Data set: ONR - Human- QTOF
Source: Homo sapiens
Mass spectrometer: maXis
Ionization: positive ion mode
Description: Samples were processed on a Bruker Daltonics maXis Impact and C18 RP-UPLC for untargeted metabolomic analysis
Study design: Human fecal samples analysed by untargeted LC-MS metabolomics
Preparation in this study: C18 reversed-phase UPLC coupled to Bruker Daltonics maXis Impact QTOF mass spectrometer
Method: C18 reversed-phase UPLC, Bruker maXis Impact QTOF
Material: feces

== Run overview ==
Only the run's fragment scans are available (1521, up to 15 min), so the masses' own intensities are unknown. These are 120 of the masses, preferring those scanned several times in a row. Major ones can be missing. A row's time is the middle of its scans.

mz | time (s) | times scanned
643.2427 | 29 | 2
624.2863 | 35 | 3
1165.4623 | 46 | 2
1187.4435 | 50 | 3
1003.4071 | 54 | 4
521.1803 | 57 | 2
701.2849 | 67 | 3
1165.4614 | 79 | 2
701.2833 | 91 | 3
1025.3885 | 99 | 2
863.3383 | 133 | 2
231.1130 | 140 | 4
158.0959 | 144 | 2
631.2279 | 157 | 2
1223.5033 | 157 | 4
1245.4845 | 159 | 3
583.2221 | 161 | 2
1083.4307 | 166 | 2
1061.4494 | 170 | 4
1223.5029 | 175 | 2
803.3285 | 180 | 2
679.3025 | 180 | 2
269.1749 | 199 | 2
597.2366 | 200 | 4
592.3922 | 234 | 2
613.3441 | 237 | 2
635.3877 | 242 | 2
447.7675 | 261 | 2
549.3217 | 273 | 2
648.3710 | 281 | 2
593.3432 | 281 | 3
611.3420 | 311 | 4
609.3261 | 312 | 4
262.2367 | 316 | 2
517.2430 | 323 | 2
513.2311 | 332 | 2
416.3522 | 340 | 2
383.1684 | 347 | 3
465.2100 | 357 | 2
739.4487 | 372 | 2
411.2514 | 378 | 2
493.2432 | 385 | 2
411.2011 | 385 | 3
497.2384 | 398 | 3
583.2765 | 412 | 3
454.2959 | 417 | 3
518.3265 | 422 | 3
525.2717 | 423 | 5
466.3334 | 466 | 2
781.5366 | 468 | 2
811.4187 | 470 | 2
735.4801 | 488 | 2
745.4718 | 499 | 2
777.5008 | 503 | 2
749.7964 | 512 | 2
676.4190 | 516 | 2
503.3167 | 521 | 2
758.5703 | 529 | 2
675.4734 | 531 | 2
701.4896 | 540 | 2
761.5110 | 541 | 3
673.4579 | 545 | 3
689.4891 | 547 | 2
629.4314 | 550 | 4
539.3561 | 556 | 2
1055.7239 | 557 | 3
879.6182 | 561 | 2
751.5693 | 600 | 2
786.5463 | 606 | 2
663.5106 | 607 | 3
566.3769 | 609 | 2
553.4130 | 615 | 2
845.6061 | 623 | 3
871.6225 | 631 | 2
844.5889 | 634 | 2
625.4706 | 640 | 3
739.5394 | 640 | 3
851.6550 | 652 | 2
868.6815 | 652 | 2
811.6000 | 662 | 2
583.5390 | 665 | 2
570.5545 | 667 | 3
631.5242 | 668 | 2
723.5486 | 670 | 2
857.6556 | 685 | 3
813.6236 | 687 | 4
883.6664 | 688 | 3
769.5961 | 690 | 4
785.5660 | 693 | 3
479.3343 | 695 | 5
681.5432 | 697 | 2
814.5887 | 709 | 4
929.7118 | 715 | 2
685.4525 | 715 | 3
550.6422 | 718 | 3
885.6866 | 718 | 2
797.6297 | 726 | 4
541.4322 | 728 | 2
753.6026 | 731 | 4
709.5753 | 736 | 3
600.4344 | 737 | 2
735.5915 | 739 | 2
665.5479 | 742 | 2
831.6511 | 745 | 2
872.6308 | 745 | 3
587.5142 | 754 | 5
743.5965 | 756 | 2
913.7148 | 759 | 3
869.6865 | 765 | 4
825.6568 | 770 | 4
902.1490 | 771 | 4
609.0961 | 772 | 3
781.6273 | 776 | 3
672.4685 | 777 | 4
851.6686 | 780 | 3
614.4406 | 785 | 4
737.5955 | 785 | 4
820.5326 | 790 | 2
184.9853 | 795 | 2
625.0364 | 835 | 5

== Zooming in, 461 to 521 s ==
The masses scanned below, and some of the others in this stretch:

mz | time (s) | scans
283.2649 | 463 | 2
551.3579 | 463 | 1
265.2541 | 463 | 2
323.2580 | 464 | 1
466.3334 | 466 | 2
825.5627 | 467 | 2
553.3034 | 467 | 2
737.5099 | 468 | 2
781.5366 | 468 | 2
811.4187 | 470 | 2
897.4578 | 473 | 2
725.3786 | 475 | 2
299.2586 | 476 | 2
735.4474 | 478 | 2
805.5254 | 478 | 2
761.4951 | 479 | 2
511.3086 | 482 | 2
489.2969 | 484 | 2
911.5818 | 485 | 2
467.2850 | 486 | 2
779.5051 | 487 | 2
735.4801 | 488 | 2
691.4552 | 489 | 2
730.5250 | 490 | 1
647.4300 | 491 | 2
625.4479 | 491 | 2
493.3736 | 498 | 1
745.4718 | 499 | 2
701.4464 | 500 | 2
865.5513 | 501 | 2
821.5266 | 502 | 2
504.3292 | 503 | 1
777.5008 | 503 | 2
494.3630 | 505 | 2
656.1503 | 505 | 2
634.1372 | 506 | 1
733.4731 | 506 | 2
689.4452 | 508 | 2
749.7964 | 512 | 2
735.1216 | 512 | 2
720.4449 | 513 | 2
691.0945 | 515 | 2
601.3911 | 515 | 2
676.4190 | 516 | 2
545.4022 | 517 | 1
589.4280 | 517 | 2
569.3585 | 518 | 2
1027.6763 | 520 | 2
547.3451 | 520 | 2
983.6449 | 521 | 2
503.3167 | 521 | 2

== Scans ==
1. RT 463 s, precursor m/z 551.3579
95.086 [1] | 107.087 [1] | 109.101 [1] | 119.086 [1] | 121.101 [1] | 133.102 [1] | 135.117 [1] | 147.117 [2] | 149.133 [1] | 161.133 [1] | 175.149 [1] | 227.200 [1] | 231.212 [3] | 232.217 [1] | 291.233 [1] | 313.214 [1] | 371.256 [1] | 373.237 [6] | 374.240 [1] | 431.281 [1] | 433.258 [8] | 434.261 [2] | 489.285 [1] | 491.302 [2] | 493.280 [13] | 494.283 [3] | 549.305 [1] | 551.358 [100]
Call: By mass alone: 119.086 C9H11+, 107.087 C8H11+. Formula candidates: C29H52NaO8+ 0.14. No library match.

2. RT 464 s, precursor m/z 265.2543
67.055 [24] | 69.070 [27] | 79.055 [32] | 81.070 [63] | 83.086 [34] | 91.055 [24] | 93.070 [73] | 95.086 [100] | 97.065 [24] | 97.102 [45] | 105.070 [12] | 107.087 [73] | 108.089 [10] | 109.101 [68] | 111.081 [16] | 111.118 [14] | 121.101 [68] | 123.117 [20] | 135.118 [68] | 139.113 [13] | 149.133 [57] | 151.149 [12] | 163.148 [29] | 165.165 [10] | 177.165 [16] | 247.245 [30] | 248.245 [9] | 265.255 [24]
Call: The ion is C18H33O+. A better scan would help confirm this.
Peak assignments:
- 67.055 C5H7+
- 69.070 C5H9+
- 79.055 C6H7+
- 81.070 C6H9+
- 83.086 C6H11+
- 91.055 C7H7+
- 93.070 C7H9+
- 95.086 C7H11+
- 97.065 C6H9O+
- 97.102 C7H13+
- 105.070 C8H9+
- 107.087 C8H11+
- 109.101 C8H13+
- 111.081 C7H11O+
- 111.118 C8H15+
- 121.101 C9H13+
- 123.117 C9H15+
- 135.118 C10H15+
- 139.113 C9H15O+
- 149.133 C11H17+
- 151.149 C11H19+
- 163.148 C12H19+
- 165.165 C12H21+
- 177.165 C13H21+
- 247.245 C18H31+
- 265.255 C18H33O+ precursor

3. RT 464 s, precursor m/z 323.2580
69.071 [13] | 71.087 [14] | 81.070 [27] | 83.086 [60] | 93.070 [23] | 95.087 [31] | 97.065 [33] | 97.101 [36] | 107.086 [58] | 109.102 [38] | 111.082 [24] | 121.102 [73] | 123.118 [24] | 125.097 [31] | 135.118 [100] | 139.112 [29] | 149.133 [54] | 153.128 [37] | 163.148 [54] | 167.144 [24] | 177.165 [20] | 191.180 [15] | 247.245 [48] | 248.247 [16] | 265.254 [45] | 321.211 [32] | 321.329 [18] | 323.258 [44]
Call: Tentative composition C18H36NaO3+.
Structure candidates for C18H36O3 [M+Na]+, most likely first:
- 18-hydroxyoctadecanoic acid, O=C(O)CCCCCCCCCCCCCCCCCO 24%
- 10(S)-Hydroxyoctadecanoic acid, CCCCCCCCC(O)CCCCCCCCC(=O)O 11%
- 9-hydroxy-octadecanoate, CCCCCCCCCC(O)CCCCCCCC(=O)O 4%
- 11-Hydroxystearic acid, CCCCCCCC(O)CCCCCCCCCC(=O)O 4%
- something else 57%
Peak assignments:
- 69.071 C5H9+
- 71.087 C5H11+
- 81.070 C6H9+
- 83.086 C6H11+
- 93.070 C7H9+
- 95.087 C7H11+
- 97.065 C6H9O+
- 97.101 C7H13+
- 107.086 C8H11+
- 109.102 C8H13+
- 111.082 C7H11O+
- 121.102 C9H13+
- 123.118 C9H15+
- 125.097 C8H13O+
- 135.118 C10H15+
- 139.112 C9H15O+
- 149.133 C11H17+
- 153.128 C10H17O+
- 167.144 C11H19O+
- 177.165 C13H21+
- 247.245 C18H31+
- 265.254 C18H33O+
- 323.258 C18H36NaO3+ precursor

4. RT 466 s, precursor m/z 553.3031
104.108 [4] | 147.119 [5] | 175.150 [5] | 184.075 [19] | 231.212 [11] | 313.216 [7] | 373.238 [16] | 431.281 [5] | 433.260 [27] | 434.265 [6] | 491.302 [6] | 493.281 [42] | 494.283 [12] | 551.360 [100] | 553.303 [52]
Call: Neutral losses: C2H4O2 to 493.281, C6H12O6 to 373.238. No confident formula. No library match.

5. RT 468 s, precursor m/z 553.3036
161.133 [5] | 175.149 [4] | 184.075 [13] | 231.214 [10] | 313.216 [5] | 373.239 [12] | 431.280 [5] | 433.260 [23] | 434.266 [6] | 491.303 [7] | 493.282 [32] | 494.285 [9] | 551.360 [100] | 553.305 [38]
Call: Neutral losses: C2H4O2 to 493.282, C6H12O6 to 373.239. No confident formula. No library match.

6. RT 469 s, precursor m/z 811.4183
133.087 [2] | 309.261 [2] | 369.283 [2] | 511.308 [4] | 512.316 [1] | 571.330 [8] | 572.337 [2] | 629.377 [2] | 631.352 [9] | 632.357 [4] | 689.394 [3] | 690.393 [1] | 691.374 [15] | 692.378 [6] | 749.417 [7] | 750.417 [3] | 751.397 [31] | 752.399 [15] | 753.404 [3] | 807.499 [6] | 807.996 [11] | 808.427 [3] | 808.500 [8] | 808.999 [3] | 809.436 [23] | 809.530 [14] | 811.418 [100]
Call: Neutral losses: C2H4O2 to 751.397, C6H12O6 to 631.352. No confident formula. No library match.

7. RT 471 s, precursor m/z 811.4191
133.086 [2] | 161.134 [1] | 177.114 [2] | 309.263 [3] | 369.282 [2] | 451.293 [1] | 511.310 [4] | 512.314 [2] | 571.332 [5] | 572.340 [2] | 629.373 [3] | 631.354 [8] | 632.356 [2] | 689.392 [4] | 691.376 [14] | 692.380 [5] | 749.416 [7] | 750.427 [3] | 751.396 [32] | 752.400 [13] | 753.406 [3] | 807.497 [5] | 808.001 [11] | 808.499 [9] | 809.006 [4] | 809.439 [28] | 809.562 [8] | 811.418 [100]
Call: Neutral losses: C2H4O2 to 751.396, C6H12O6 to 631.354. No confident formula. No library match.

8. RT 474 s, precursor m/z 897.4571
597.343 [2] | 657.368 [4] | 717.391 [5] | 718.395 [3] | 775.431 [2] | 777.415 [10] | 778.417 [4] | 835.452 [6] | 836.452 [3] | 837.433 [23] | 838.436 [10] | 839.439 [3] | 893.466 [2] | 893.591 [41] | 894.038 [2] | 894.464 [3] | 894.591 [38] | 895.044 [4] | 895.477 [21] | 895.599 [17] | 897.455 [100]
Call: Neutral losses: C2H4O2 to 837.433, C6H12O6 to 717.391. No confident formula. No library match.

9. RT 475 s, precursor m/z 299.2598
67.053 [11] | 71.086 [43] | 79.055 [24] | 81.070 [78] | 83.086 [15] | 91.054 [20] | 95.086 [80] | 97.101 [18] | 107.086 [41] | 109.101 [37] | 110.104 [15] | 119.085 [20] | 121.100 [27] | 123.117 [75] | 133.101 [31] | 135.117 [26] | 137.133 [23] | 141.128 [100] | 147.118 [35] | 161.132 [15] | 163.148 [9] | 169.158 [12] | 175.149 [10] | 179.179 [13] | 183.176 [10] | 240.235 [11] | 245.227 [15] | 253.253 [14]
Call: Tentatively 10-Oxooctadecanoic acid, CCCCCCCCC(=O)CCCCCCCCC(=O)O (C18H34O3, [M+H]+).
Structure candidates for C18H34O3 [M+H]+, most likely first:
- 10-Oxooctadecanoic acid, CCCCCCCCC(=O)CCCCCCCCC(=O)O 65%
- something else 35%
Peak assignments:
- 67.053 C5H7+
- 71.086 C5H11+
- 79.055 C6H7+
- 81.070 C6H9+
- 83.086 C6H11+
- 91.054 C7H7+
- 95.086 C7H11+
- 97.101 C7H13+
- 107.086 C8H11+
- 109.101 C8H13+
- 119.085 C9H11+
- 121.100 C9H13+
- 123.117 C9H15+
- 133.101 C10H13+
- 135.117 C10H15+
- 137.133 C10H17+
- 141.128 C9H17O+
- 147.118 C11H15+
- 161.132 C12H17+
- 163.148 C12H19+
- 169.158 C11H21O+
- 179.179 C13H23+
- 183.176 C12H23O+
- 245.227 C18H29+
- 253.253 C17H33O+

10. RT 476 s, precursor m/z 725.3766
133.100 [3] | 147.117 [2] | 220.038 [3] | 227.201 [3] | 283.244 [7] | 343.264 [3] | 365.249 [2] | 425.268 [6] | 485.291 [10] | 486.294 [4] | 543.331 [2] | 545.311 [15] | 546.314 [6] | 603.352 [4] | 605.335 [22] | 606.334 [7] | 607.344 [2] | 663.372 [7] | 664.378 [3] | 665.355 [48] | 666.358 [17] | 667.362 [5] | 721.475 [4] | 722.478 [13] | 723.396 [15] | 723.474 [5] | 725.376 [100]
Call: Neutral losses: C2H4O2 to 665.355, C6H12O6 to 545.311. Formula candidates: C37H57O14+ 0.09. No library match.

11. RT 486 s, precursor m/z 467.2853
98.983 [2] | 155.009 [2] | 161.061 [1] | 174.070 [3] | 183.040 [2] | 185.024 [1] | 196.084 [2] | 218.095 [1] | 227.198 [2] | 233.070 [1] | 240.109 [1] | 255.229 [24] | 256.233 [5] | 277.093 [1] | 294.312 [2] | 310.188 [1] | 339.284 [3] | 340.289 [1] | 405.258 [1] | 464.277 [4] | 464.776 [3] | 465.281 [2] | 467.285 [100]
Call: Tentative composition C23H39N4O6+. This spectrum alone may not be enough to confirm it.
Peak assignments:
- 155.009 C5H3N2O4+
- 161.061 C10H9O2+
- 183.040 C7H7N2O4+

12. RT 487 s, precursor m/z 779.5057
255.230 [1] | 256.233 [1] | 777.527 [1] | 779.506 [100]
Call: Tentative composition C38H76NaO14+. This ion alone may not settle the call.

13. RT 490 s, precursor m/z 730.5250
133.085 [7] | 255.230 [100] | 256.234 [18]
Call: [M+NH4]+ of C36H72O13; probably CCCCCCCCCCCCCC(=O)OCCOCCOCCOCCOCCOCCOCCOCCOCCOCCOCCO or a near isomer.
Peak assignments:
- 133.085 C6H13O3+
- 255.230 C16H31O2+

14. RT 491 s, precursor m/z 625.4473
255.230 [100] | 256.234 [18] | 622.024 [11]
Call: [M+H]+ of C32H64O11; probably CCCCCCCCCCCCCC(=O)OCCOCCOCCOCCOCCOCCOCCOCCOCCO or a near isomer.
Peak assignments:
- 255.230 C16H31O2+

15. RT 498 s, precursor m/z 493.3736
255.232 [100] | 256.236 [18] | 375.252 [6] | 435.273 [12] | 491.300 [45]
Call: Tentatively CCCCCCCCCCCCCC(=O)OCCOCCOCCOCCOCCOCCO or a related isomer (C26H52O8, [M+H]+).
Peak assignments:
- 255.232 C16H31O2+

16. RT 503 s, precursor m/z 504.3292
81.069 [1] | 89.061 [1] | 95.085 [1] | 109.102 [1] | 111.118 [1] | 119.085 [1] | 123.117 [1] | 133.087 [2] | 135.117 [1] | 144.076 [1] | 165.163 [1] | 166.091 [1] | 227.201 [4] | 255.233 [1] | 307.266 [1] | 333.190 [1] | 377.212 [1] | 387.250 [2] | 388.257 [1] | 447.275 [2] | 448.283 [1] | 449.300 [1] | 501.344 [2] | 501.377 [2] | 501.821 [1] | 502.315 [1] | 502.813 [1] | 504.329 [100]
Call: By mass alone: 111.118 C8H15+, 109.102 C8H13+, 89.061 C4H9O2+. Commonly read as 89.061 (polyethylene glycol unit), though other structures fit. No confident formula. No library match.

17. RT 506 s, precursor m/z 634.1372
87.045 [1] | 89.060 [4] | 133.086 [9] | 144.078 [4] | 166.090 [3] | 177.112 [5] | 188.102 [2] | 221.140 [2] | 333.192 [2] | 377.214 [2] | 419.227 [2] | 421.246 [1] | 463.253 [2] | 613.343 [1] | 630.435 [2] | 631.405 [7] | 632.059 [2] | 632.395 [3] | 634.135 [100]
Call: By mass alone: 89.060 C4H9O2+, 87.045 C4H7O2+. Commonly read as 89.060 (polyethylene glycol unit), though other structures fit. No confident formula. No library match.

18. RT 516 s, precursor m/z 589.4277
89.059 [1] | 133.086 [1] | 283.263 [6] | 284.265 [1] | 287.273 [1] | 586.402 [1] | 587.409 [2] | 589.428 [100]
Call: By mass alone: 89.059 C4H9O2+. Formula candidates: C32H62O7P+ 0.16. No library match.

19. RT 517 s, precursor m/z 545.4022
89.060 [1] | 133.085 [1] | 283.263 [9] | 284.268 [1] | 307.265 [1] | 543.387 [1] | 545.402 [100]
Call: By mass alone: 89.060 C4H9O2+. Formula candidates: C37H53O3+ 0.39; C30H57O8+ 0.10. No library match.

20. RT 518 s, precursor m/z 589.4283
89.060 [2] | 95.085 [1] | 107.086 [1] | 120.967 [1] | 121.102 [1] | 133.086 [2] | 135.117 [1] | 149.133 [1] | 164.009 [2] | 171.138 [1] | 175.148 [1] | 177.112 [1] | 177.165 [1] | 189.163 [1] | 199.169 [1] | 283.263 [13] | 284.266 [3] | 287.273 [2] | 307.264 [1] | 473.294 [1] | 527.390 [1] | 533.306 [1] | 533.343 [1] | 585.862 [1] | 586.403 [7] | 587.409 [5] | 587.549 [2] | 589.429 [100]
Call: By mass alone: 121.102 C9H13+, 107.086 C8H11+, 89.060 C4H9O2+. No confident formula. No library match.

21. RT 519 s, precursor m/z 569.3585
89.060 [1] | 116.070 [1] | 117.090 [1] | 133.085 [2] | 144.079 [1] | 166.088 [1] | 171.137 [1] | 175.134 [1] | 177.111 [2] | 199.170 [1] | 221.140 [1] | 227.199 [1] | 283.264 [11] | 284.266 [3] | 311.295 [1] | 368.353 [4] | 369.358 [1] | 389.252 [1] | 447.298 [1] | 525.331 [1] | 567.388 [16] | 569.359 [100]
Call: By mass alone: 116.070 C5H10NO2+, 89.060 C4H9O2+. No confident formula. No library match.

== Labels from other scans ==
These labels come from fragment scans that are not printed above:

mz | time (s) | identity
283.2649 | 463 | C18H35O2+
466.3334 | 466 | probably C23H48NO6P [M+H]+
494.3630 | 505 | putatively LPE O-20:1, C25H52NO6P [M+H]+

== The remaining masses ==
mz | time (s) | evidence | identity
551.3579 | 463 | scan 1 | no label
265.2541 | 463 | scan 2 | probably C18H33O+
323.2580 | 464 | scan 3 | tentatively C18H36NaO3+
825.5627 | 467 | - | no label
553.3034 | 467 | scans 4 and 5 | no label
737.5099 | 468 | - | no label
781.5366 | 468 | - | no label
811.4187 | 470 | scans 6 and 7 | no label
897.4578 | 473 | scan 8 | no label
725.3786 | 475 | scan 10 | no label
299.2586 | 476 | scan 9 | tentatively 10-Oxooctadecanoic acid, C18H34O3 [M+H]+
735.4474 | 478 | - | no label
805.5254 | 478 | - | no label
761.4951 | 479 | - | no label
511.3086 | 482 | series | likely a PEG-type polymer or detergent, in a series 44.026 Da apart in neutral mass
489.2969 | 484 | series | likely a PEG-type polymer or detergent, in a series 44.026 Da apart in neutral mass
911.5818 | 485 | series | likely a PEG-type polymer or detergent, in a series 44.026 Da apart in neutral mass
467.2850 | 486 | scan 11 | tentatively C23H39N4O6+
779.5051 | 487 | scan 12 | tentatively C38H76NaO14+, in a PEG-type series, so probably a contaminant
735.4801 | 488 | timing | probably [M+Na]+ of the molecule that gives 730.5250 (C36H72O13), usually a lab contaminant
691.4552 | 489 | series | likely a PEG-type polymer or detergent, in a series 44.026 Da apart in neutral mass
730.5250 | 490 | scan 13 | likely CCCCCCCCCCCCCC(=O)OCCOCCOCCOCCOCCOCCOCCOCCOCCOCCOCCO or an isomer, C36H72O13 [M+NH4]+, usually a lab contaminant
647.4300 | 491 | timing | probably [M+Na]+ of the molecule that gives 625.4479 (C32H64O11), usually a lab contaminant
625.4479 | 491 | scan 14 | likely CCCCCCCCCCCCCC(=O)OCCOCCOCCOCCOCCOCCOCCOCCOCCO or an isomer, C32H64O11 [M+H]+, usually a lab contaminant
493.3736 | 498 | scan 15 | tentatively CCCCCCCCCCCCCC(=O)OCCOCCOCCOCCOCCOCCO or an isomer, C26H52O8 [M+H]+, usually a lab contaminant
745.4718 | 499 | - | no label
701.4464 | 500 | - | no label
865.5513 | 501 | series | likely a PEG-type polymer or detergent, in a series 44.026 Da apart in neutral mass
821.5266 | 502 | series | likely a PEG-type polymer or detergent, in a series 44.026 Da apart in neutral mass
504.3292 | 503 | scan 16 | no label
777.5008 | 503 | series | likely a PEG-type polymer or detergent, in a series 44.026 Da apart in neutral mass
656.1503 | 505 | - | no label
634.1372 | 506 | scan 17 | no label
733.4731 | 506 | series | likely a PEG-type polymer or detergent, in a series 44.026 Da apart in neutral mass
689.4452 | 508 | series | likely a PEG-type polymer or detergent, in a series 44.026 Da apart in neutral mass
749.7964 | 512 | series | likely a PEG-type polymer or detergent, in a series 44.026 Da apart in neutral mass
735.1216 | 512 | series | likely a PEG-type polymer or detergent, in a series 44.026 Da apart in neutral mass
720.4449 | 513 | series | likely a PEG-type polymer or detergent, in a series 44.026 Da apart in neutral mass
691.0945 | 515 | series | likely a PEG-type polymer or detergent, in a series 44.026 Da apart in neutral mass
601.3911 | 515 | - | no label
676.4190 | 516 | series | likely a PEG-type polymer or detergent, in a series 44.026 Da apart in neutral mass
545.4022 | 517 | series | likely a PEG-type polymer or detergent, in a series 44.026 Da apart in neutral mass
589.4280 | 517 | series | likely a PEG-type polymer or detergent, in a series 44.026 Da apart in neutral mass
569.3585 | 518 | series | likely a PEG-type polymer or detergent, in a series 44.026 Da apart in neutral mass
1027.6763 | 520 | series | likely a PEG-type polymer or detergent, in a series 44.026 Da apart in neutral mass
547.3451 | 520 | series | likely a PEG-type polymer or detergent, in a series 44.026 Da apart in neutral mass
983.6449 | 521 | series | likely a PEG-type polymer or detergent, in a series 44.026 Da apart in neutral mass
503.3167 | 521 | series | likely a PEG-type polymer or detergent, in a series 44.026 Da apart in neutral mass

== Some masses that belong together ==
- At 490 s, 2 masses probably come from one molecule, likely CCCCCCCCCCCCCC(=O)OCCOCCOCCOCCOCCOCCOCCOCCOCCOCCOCCO or an isomer (C36H72O13), usually a lab contaminant: 730.5250 [M+NH4]+ and 735.4801 [M+Na]+.
- At 491 s, 2 masses probably come from one molecule, likely CCCCCCCCCCCCCC(=O)OCCOCCOCCOCCOCCOCCOCCOCCOCCO or an isomer (C32H64O11), usually a lab contaminant: 625.4479 [M+H]+ and 647.4300 [M+Na]+.